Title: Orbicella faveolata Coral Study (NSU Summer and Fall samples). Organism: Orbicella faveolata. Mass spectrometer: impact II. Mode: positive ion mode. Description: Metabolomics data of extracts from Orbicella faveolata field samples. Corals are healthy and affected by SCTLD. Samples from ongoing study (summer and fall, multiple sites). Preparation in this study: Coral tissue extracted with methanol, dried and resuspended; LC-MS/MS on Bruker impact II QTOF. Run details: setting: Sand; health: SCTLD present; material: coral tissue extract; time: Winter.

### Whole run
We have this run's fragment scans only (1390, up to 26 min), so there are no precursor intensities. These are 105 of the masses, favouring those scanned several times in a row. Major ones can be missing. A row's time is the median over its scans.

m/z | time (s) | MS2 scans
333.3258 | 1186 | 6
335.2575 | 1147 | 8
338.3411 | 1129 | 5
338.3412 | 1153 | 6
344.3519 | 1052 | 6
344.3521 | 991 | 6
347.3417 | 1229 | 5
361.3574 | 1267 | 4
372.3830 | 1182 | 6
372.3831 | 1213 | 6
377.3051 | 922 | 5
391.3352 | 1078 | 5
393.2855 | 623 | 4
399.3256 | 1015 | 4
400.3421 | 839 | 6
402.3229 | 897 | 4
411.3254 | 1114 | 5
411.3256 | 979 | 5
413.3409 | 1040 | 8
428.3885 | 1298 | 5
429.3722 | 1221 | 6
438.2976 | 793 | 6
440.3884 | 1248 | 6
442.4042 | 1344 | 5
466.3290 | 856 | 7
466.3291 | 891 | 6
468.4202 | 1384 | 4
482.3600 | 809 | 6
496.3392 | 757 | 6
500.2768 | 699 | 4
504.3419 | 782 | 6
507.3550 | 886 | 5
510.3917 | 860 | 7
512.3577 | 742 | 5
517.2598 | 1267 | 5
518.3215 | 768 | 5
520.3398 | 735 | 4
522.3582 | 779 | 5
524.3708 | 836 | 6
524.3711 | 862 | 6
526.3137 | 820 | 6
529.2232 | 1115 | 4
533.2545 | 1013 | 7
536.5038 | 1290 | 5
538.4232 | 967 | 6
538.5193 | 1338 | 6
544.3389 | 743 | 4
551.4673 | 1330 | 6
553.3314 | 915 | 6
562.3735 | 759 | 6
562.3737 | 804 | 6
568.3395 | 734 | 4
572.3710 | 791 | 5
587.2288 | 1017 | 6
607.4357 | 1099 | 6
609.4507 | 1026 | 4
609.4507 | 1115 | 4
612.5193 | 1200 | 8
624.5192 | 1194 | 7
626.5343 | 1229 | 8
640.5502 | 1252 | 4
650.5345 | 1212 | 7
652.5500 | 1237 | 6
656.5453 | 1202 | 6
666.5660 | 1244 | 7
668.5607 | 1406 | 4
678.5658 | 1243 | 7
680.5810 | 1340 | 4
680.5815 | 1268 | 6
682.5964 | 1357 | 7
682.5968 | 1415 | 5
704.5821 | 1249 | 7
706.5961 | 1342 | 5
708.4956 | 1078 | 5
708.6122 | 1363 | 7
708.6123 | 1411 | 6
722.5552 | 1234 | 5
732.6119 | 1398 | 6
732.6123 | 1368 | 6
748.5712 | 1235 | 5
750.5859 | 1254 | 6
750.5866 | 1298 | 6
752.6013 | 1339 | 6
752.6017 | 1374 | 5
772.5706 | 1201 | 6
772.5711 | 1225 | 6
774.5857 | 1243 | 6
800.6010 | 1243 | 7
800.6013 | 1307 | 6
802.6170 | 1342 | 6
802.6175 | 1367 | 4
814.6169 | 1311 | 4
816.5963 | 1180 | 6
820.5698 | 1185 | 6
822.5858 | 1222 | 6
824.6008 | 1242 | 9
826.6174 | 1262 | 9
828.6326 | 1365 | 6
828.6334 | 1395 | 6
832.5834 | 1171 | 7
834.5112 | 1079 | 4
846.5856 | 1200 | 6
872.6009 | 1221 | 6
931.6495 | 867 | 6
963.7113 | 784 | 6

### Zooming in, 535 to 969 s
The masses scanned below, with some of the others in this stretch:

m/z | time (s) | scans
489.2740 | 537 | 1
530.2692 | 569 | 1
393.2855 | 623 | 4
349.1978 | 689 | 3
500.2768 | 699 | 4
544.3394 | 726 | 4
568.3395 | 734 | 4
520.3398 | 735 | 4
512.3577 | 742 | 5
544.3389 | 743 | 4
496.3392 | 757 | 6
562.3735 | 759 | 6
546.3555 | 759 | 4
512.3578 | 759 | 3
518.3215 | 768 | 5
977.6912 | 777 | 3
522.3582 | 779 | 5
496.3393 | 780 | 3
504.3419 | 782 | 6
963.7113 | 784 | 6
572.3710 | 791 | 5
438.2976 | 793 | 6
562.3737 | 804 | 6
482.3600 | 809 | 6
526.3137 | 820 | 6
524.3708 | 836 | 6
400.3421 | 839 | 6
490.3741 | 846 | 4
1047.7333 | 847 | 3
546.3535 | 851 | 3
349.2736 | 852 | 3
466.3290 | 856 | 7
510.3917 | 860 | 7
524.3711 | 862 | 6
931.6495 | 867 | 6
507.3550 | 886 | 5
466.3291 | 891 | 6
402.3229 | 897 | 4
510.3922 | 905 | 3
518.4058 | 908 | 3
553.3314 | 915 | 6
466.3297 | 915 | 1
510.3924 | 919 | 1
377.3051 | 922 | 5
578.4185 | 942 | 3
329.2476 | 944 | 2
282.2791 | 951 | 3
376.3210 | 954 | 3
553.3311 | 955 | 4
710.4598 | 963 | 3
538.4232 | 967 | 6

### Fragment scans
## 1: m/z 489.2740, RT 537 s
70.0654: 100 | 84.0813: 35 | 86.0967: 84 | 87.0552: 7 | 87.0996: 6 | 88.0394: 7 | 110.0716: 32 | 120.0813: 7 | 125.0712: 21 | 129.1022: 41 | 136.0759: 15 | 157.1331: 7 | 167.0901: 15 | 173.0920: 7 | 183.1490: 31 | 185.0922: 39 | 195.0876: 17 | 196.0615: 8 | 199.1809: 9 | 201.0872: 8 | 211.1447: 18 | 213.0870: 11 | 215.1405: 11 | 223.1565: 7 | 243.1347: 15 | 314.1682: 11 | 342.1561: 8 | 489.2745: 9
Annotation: Fragments with one fitting formula: 173.0920 C7H13N2O3+, 136.0759 C8H10NO+, 129.1022 C6H13N2O+, 125.0712 C6H9N2O+, 120.0813 C8H10N+, 110.0716 C5H8N3+, 88.0394 C3H6NO2+, 87.0552 C3H7N2O+, 86.0967 C5H12N+, 84.0813 C5H10N+, 70.0654 C4H8N+. Often a marker: 110.0716 (histidine immonium), 86.0967 (leucine or isoleucine immonium), 84.0813 (lysine or pipecolate immonium); isomers are possible. Formula: undetermined. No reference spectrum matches.

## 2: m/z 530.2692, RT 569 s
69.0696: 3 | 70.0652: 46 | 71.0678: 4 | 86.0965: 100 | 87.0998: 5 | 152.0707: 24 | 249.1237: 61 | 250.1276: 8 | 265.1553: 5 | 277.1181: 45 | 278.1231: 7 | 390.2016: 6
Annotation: Fragments with one fitting formula: 152.0707 C8H10NO2+, 86.0965 C5H12N+, 70.0652 C4H8N+. Often a marker: 86.0965 (leucine or isoleucine immonium), 70.0652 (proline immonium); isomers are possible. Formula: undetermined. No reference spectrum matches.

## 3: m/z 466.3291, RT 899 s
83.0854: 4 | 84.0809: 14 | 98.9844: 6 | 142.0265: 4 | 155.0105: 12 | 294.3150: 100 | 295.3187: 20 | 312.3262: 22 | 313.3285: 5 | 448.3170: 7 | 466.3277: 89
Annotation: Likely formula C23H48NO6P ([M+H]+, ion C23H49NO6P+). Confidence 0.97. Likely class: Glycerophospholipids.
Chance of each structure for C23H48NO6P [M+H]+:
0.09 CCCCCCCCC=CCCCCCCCCNCCOP(=O)(O)OCC(O)CO (in silico)
0.91 not listed
Peaks:
83.0854 C6H11+
84.0809 C5H10N+
98.9844 H4O4P+
155.0105 C3H8O5P+
294.3150 C20H40N+
312.3262 C20H42NO+
466.3277 C23H49NO6P+ (precursor)

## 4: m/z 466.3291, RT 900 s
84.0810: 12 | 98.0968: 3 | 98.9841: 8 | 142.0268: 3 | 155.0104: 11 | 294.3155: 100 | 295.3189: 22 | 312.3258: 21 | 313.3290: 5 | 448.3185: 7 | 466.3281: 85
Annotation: Likely formula C23H48NO6P ([M+H]+, ion C23H49NO6P+). Confidence 0.97. Likely class: Glycerophospholipids.
Chance of each structure for C23H48NO6P [M+H]+:
0.09 CCCCCCCCC=CCCCCCCCCNCCOP(=O)(O)OCC(O)CO (in silico)
0.91 not listed
Peaks:
84.0810 C5H10N+
98.9841 H4O4P+
155.0104 C3H8O5P+
294.3155 C20H40N+
312.3258 C20H42NO+
448.3185 C23H47NO5P+ (H2O lost)
466.3281 C23H49NO6P+ (precursor)

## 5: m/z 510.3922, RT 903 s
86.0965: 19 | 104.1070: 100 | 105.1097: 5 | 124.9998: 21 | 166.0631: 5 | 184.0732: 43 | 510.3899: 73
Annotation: LPC O-18:0, C26H56NO6P, [M+H]+ (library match). Compound class: ether lysophosphatidylcholine.
Peaks:
86.0965 C5H12N+
104.1070 C5H14NO+
124.9998 C2H6O4P+
166.0631 C5H13NO3P+
184.0732 C5H15NO4P+
510.3899 C26H57NO6P+ (precursor)

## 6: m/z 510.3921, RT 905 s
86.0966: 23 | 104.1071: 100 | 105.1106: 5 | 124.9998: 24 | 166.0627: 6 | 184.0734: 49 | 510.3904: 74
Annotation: C26H56NO6P, seen as [M+H]+: LPC O-18:0. Compound class: ether lysophosphatidylcholine.
Peaks:
86.0966 C5H12N+
104.1071 C5H14NO+
124.9998 C2H6O4P+
166.0627 C5H13NO3P+
184.0734 C5H15NO4P+
510.3904 C26H57NO6P+ (precursor)

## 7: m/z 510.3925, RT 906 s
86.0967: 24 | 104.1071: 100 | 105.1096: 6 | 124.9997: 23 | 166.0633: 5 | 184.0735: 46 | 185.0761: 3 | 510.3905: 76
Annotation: LPC O-18:0, C26H56NO6P, [M+H]+ (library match). Compound class: ether lysophosphatidylcholine.
Peaks:
86.0967 C5H12N+
104.1071 C5H14NO+
124.9997 C2H6O4P+
166.0633 C5H13NO3P+
184.0735 C5H15NO4P+
510.3905 C26H57NO6P+ (precursor)

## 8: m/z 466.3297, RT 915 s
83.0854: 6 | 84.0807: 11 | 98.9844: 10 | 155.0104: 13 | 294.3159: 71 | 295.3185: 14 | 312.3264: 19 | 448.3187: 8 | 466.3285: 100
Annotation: Likely formula C23H48NO6P ([M+H]+, ion C23H49NO6P+). Confidence 0.96. Likely class: Glycerophospholipids.
Chance of each structure for C23H48NO6P [M+H]+:
0.09 CCCCCCCCC=CCCCCCCCCNCCOP(=O)(O)OCC(O)CO (in silico)
0.91 not listed
Peaks:
83.0854 C6H11+
84.0807 C5H10N+
98.9844 H4O4P+
155.0104 C3H8O5P+
294.3159 C20H40N+
312.3264 C20H42NO+
448.3187 C23H47NO5P+ (H2O lost)
466.3285 C23H49NO6P+ (precursor)

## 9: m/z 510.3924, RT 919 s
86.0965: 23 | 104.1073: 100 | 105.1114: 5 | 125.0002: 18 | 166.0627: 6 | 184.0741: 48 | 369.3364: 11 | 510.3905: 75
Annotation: Lipid LPC O-18:0 (C26H56NO6P, [M+H]+), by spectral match. Branching and the place of the chain on the backbone are not determined. (ether lysophosphatidylcholine).
Peaks:
86.0965 C5H12N+
104.1073 C5H14NO+
125.0002 C2H6O4P+
166.0627 C5H13NO3P+
184.0741 C5H15NO4P+
510.3905 C26H57NO6P+ (precursor)

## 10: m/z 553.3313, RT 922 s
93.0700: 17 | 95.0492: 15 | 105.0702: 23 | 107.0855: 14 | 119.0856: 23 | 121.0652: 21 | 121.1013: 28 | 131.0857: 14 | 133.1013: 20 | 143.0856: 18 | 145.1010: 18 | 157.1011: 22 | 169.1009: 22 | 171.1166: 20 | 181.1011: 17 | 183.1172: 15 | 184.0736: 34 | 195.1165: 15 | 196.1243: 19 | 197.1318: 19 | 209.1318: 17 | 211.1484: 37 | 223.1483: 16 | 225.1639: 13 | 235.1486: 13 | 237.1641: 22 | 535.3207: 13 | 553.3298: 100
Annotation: Precursor ion composition C37H45O4+; no structure assigned.
Peaks:
93.0700 C7H9+
95.0492 C6H7O+
105.0702 C8H9+
107.0855 C8H11+
119.0856 C9H11+
121.0652 C8H9O+
121.1013 C9H13+
131.0857 C10H11+
133.1013 C10H13+
143.0856 C11H11+
145.1010 C11H13+
157.1011 C12H13+
169.1009 C13H13+
171.1166 C13H15+
181.1011 C14H13+
183.1172 C14H15+
195.1165 C15H15+
196.1243 C15H16+•
209.1318 C16H17+
211.1484 C16H19+
223.1483 C17H19+
225.1639 C17H21+
235.1486 C18H19+
237.1641 C18H21+
535.3207 C37H43O3+ (H2O lost)
553.3298 C37H45O4+ (precursor)

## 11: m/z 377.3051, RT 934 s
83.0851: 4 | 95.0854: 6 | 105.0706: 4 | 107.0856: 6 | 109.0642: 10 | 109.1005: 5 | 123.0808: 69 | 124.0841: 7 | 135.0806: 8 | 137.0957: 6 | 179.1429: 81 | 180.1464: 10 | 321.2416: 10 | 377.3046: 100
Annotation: Best ion formula, uncertain: C24H41O3+. Confidence 0.84.
Peaks:
83.0851 C6H11+
95.0854 C7H11+
105.0706 C8H9+
107.0856 C8H11+
109.0642 C7H9O+
109.1005 C8H13+
123.0808 C8H11O+
135.0806 C9H11O+
137.0957 C9H13O+
179.1429 C12H19O+
377.3046 C24H41O3+ (precursor)

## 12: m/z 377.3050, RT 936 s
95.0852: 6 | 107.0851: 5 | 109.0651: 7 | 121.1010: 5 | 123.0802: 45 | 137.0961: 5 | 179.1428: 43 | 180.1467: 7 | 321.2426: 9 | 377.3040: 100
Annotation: Best ion formula, uncertain: C24H41O3+. Confidence 0.84.
Peaks:
95.0852 C7H11+
107.0851 C8H11+
109.0651 C7H9O+
121.1010 C9H13+
123.0802 C8H11O+
137.0961 C9H13O+
179.1428 C12H19O+
321.2426 C20H33O3+ (C4H8 lost)
377.3040 C24H41O3+ (precursor)

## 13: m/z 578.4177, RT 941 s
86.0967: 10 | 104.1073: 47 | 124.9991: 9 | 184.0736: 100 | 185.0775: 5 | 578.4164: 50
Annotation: [M+H]+ of LPC 22:1, C30H60NO7P (rule-based lipid annotation).
Peaks:
86.0967 C5H12N+
104.1073 C5H14NO+
124.9991 C2H6O4P+
184.0736 C5H15NO4P+
578.4164 C30H61NO7P+ (precursor)

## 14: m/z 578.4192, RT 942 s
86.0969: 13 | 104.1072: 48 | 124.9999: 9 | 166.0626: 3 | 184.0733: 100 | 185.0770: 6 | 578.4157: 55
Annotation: Level 3: LPC 22:1 | C30H60NO7P | [M+H]+.
Peaks:
86.0969 C5H12N+
104.1072 C5H14NO+
124.9999 C2H6O4P+
184.0733 C5H15NO4P+
578.4157 C30H61NO7P+ (precursor)

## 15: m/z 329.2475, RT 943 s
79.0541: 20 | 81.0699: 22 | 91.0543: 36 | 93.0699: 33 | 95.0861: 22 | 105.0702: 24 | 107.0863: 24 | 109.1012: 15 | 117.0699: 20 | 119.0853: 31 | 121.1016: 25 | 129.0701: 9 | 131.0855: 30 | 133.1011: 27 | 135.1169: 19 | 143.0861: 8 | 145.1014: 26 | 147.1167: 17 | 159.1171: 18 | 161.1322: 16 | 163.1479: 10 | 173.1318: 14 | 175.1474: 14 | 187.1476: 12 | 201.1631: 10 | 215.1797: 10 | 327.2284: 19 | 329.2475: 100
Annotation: The ion is C22H33O2+. Confidence 1.00. Likely class: Fatty Acyls.
Peaks:
79.0541 C6H7+
81.0699 C6H9+
91.0543 C7H7+
93.0699 C7H9+
95.0861 C7H11+
105.0702 C8H9+
107.0863 C8H11+
109.1012 C8H13+
117.0699 C9H9+
119.0853 C9H11+
121.1016 C9H13+
129.0701 C10H9+
131.0855 C10H11+
133.1011 C10H13+
135.1169 C10H15+
143.0861 C11H11+
145.1014 C11H13+
147.1167 C11H15+
159.1171 C12H15+
161.1322 C12H17+
163.1479 C12H19+
173.1318 C13H17+
175.1474 C13H19+
187.1476 C14H19+
201.1631 C15H21+
215.1797 C16H23+
329.2475 C22H33O2+ (precursor)

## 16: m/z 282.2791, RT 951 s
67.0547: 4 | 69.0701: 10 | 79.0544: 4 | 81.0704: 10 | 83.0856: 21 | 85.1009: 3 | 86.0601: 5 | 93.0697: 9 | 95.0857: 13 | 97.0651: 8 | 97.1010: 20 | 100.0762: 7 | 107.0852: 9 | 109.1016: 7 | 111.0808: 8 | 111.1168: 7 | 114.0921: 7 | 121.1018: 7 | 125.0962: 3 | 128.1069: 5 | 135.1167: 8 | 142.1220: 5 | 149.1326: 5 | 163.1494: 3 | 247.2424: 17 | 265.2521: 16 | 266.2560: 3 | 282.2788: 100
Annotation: [M+H]+ of FA 18:1 amide, C18H35NO; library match, given at the level the spectrum supports. Class: fatty acid amide.
Peaks:
67.0547 C5H7+
69.0701 C5H9+
79.0544 C6H7+
81.0704 C6H9+
83.0856 C6H11+
85.1009 C6H13+
86.0601 C4H8NO+
93.0697 C7H9+
95.0857 C7H11+
97.0651 C6H9O+
97.1010 C7H13+
100.0762 C5H10NO+
107.0852 C8H11+
109.1016 C8H13+
111.0808 C7H11O+
111.1168 C8H15+
114.0921 C6H12NO+
121.1018 C9H13+
125.0962 C8H13O+
128.1069 C7H14NO+
135.1167 C10H15+
142.1220 C8H16NO+
149.1326 C11H17+
247.2424 C18H31+ (H2O + NH3 lost)
265.2521 C18H33O+ (NH3 lost)
282.2788 C18H36NO+ (precursor)

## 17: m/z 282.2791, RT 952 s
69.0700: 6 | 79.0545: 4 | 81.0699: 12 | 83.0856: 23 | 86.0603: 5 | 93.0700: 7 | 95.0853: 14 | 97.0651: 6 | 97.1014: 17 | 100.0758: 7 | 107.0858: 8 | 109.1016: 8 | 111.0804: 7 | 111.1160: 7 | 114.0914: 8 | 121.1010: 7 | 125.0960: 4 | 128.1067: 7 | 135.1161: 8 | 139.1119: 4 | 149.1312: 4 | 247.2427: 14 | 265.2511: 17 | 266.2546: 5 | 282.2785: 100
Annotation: FA 18:1 amide, C18H35NO, [M+H]+ (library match). Belongs to fatty acid amide.
Peaks:
69.0700 C5H9+
79.0545 C6H7+
81.0699 C6H9+
83.0856 C6H11+
86.0603 C4H8NO+
93.0700 C7H9+
95.0853 C7H11+
97.0651 C6H9O+
97.1014 C7H13+
100.0758 C5H10NO+
107.0858 C8H11+
109.1016 C8H13+
111.0804 C7H11O+
111.1160 C8H15+
114.0914 C6H12NO+
121.1010 C9H13+
125.0960 C8H13O+
128.1067 C7H14NO+
135.1161 C10H15+
139.1119 C9H15O+
247.2427 C18H31+ (H2O + NH3 lost)
282.2785 C18H36NO+ (precursor)

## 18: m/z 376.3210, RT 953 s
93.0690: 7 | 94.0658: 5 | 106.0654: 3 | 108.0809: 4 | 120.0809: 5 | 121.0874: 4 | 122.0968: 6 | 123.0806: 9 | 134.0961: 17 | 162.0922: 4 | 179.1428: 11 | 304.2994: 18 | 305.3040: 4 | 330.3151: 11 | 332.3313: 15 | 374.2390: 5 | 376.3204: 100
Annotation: The ion is C24H42NO2+. Confidence 0.99.
Peaks:
94.0658 C6H8N+
106.0654 C7H8N+
108.0809 C7H10N+
120.0809 C8H10N+
122.0968 C8H12N+
123.0806 C8H11O+
134.0961 C9H12N+
162.0922 C10H12NO+
179.1428 C12H19O+
304.2994 C21H38N+ (C3H4O2 lost)
330.3151 C23H40N+ (CH2O2 lost)
332.3313 C23H42N+ (CO2 lost)
376.3204 C24H42NO2+ (precursor)

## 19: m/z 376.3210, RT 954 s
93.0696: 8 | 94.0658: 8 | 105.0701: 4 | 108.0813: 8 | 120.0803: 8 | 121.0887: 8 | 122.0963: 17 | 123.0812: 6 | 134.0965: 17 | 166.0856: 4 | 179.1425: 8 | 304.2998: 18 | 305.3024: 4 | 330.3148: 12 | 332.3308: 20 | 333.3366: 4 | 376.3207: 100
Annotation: The ion is C24H42NO2+. Confidence 0.98.
Peaks:
93.0696 C7H9+
94.0658 C6H8N+
105.0701 C8H9+
108.0813 C7H10N+
120.0803 C8H10N+
121.0887 C8H11N+•
122.0963 C8H12N+
123.0812 C8H11O+
134.0965 C9H12N+
166.0856 C9H12NO2+
179.1425 C12H19O+
304.2998 C21H38N+ (C3H4O2 lost)
330.3148 C23H40N+ (CH2O2 lost)
332.3308 C23H42N+ (CO2 lost)
376.3207 C24H42NO2+ (precursor)

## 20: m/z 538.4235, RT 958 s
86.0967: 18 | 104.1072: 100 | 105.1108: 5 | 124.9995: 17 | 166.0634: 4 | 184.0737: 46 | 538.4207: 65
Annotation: Level 3: C28H60NO6P | [M+H]+ | LPC O-20:0 or isomer. Belongs to ether lysophosphatidylcholine.
Peaks:
86.0967 C5H12N+
104.1072 C5H14NO+
124.9995 C2H6O4P+
166.0634 C5H13NO3P+
184.0737 C5H15NO4P+
538.4207 C28H61NO6P+ (precursor)

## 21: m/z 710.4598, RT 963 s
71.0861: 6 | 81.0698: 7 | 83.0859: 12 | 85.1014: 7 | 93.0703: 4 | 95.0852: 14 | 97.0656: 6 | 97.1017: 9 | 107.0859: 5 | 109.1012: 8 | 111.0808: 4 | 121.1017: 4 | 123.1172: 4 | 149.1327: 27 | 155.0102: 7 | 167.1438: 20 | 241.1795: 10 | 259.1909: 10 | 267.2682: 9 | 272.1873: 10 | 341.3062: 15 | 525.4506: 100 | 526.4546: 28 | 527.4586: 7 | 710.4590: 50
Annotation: The ion is C35H69NO11P+. Confidence 0.94.
Peaks:
71.0861 C5H11+
81.0698 C6H9+
83.0859 C6H11+
85.1014 C6H13+
93.0703 C7H9+
95.0852 C7H11+
97.0656 C6H9O+
97.1017 C7H13+
107.0859 C8H11+
109.1012 C8H13+
121.1017 C9H13+
149.1327 C11H17+
155.0102 C3H8O5P+
167.1438 C11H19O+
241.1795 C14H25O3+
259.1909 C14H27O4+
267.2682 C18H35O+
341.3062 C21H41O3+
525.4506 C32H61O5+
710.4590 C35H69NO11P+ (precursor)

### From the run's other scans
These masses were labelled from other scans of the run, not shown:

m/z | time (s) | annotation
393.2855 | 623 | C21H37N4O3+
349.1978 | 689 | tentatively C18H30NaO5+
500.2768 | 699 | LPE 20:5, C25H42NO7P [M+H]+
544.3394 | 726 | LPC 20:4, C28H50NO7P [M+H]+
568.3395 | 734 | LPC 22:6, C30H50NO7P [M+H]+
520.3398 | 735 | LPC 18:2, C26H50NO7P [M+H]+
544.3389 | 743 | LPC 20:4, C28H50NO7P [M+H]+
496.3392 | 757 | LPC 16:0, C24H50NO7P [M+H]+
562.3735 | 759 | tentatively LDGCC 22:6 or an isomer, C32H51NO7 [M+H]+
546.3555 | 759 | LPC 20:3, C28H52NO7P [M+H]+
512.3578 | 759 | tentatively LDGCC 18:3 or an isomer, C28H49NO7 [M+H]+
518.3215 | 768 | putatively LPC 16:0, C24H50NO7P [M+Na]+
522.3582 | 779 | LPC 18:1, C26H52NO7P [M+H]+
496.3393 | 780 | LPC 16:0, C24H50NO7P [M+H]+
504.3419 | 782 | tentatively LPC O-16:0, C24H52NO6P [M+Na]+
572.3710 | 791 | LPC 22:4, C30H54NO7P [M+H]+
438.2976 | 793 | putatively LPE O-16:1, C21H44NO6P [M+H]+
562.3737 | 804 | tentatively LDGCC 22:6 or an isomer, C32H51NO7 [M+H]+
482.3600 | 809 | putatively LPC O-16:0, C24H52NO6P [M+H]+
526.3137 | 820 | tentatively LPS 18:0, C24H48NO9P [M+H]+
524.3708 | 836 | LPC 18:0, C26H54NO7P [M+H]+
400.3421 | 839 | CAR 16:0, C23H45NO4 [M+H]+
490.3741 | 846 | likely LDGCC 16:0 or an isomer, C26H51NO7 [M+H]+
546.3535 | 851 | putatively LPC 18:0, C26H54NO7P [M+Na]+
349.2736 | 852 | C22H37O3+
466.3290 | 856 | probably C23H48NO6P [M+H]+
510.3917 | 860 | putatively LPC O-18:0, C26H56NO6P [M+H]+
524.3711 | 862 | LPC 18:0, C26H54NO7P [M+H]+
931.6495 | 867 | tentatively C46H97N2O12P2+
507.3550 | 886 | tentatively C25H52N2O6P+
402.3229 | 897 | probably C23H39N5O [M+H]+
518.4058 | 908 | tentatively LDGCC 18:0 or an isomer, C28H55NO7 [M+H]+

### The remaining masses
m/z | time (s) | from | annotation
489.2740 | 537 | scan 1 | unknown
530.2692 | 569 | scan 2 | unknown
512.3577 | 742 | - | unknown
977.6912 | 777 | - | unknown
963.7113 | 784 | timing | probably [2M+H]+ of the molecule that gives 504.3419 (tentatively LPC O-16:0)
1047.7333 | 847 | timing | probably [2M+H]+ of the molecule that gives 546.3535 (putatively LPC 18:0)
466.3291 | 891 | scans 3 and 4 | probably C23H48NO6P [M+H]+
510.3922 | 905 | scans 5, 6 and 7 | putatively LPC O-18:0, C26H56NO6P [M+H]+
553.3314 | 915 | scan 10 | C37H45O4+
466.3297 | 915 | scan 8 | probably C23H48NO6P [M+H]+
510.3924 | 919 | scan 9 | putatively LPC O-18:0, C26H56NO6P [M+H]+
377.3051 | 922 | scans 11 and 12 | tentatively C24H41O3+
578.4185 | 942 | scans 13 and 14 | LPC 22:1, C30H60NO7P [M+H]+
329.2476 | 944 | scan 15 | C22H33O2+
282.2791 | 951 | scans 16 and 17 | putatively FA 18:1 amide, C18H35NO [M+H]+, usually a lab contaminant
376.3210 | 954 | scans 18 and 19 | C24H42NO2+
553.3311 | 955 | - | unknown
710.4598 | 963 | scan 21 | C35H69NO11P+
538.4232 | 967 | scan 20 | tentatively LPC O-20:0 or an isomer, C28H60NO6P [M+H]+

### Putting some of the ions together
- At 782 s, 2 masses probably come from one molecule, tentatively LPC O-16:0 (C24H52NO6P): 504.3419 [M+Na]+ and 963.7113 [2M+H]+.
- At 851 s, 2 masses probably come from one molecule, putatively LPC 18:0 (C26H54NO7P): 546.3535 [M+Na]+ and 1047.7333 [2M+H]+.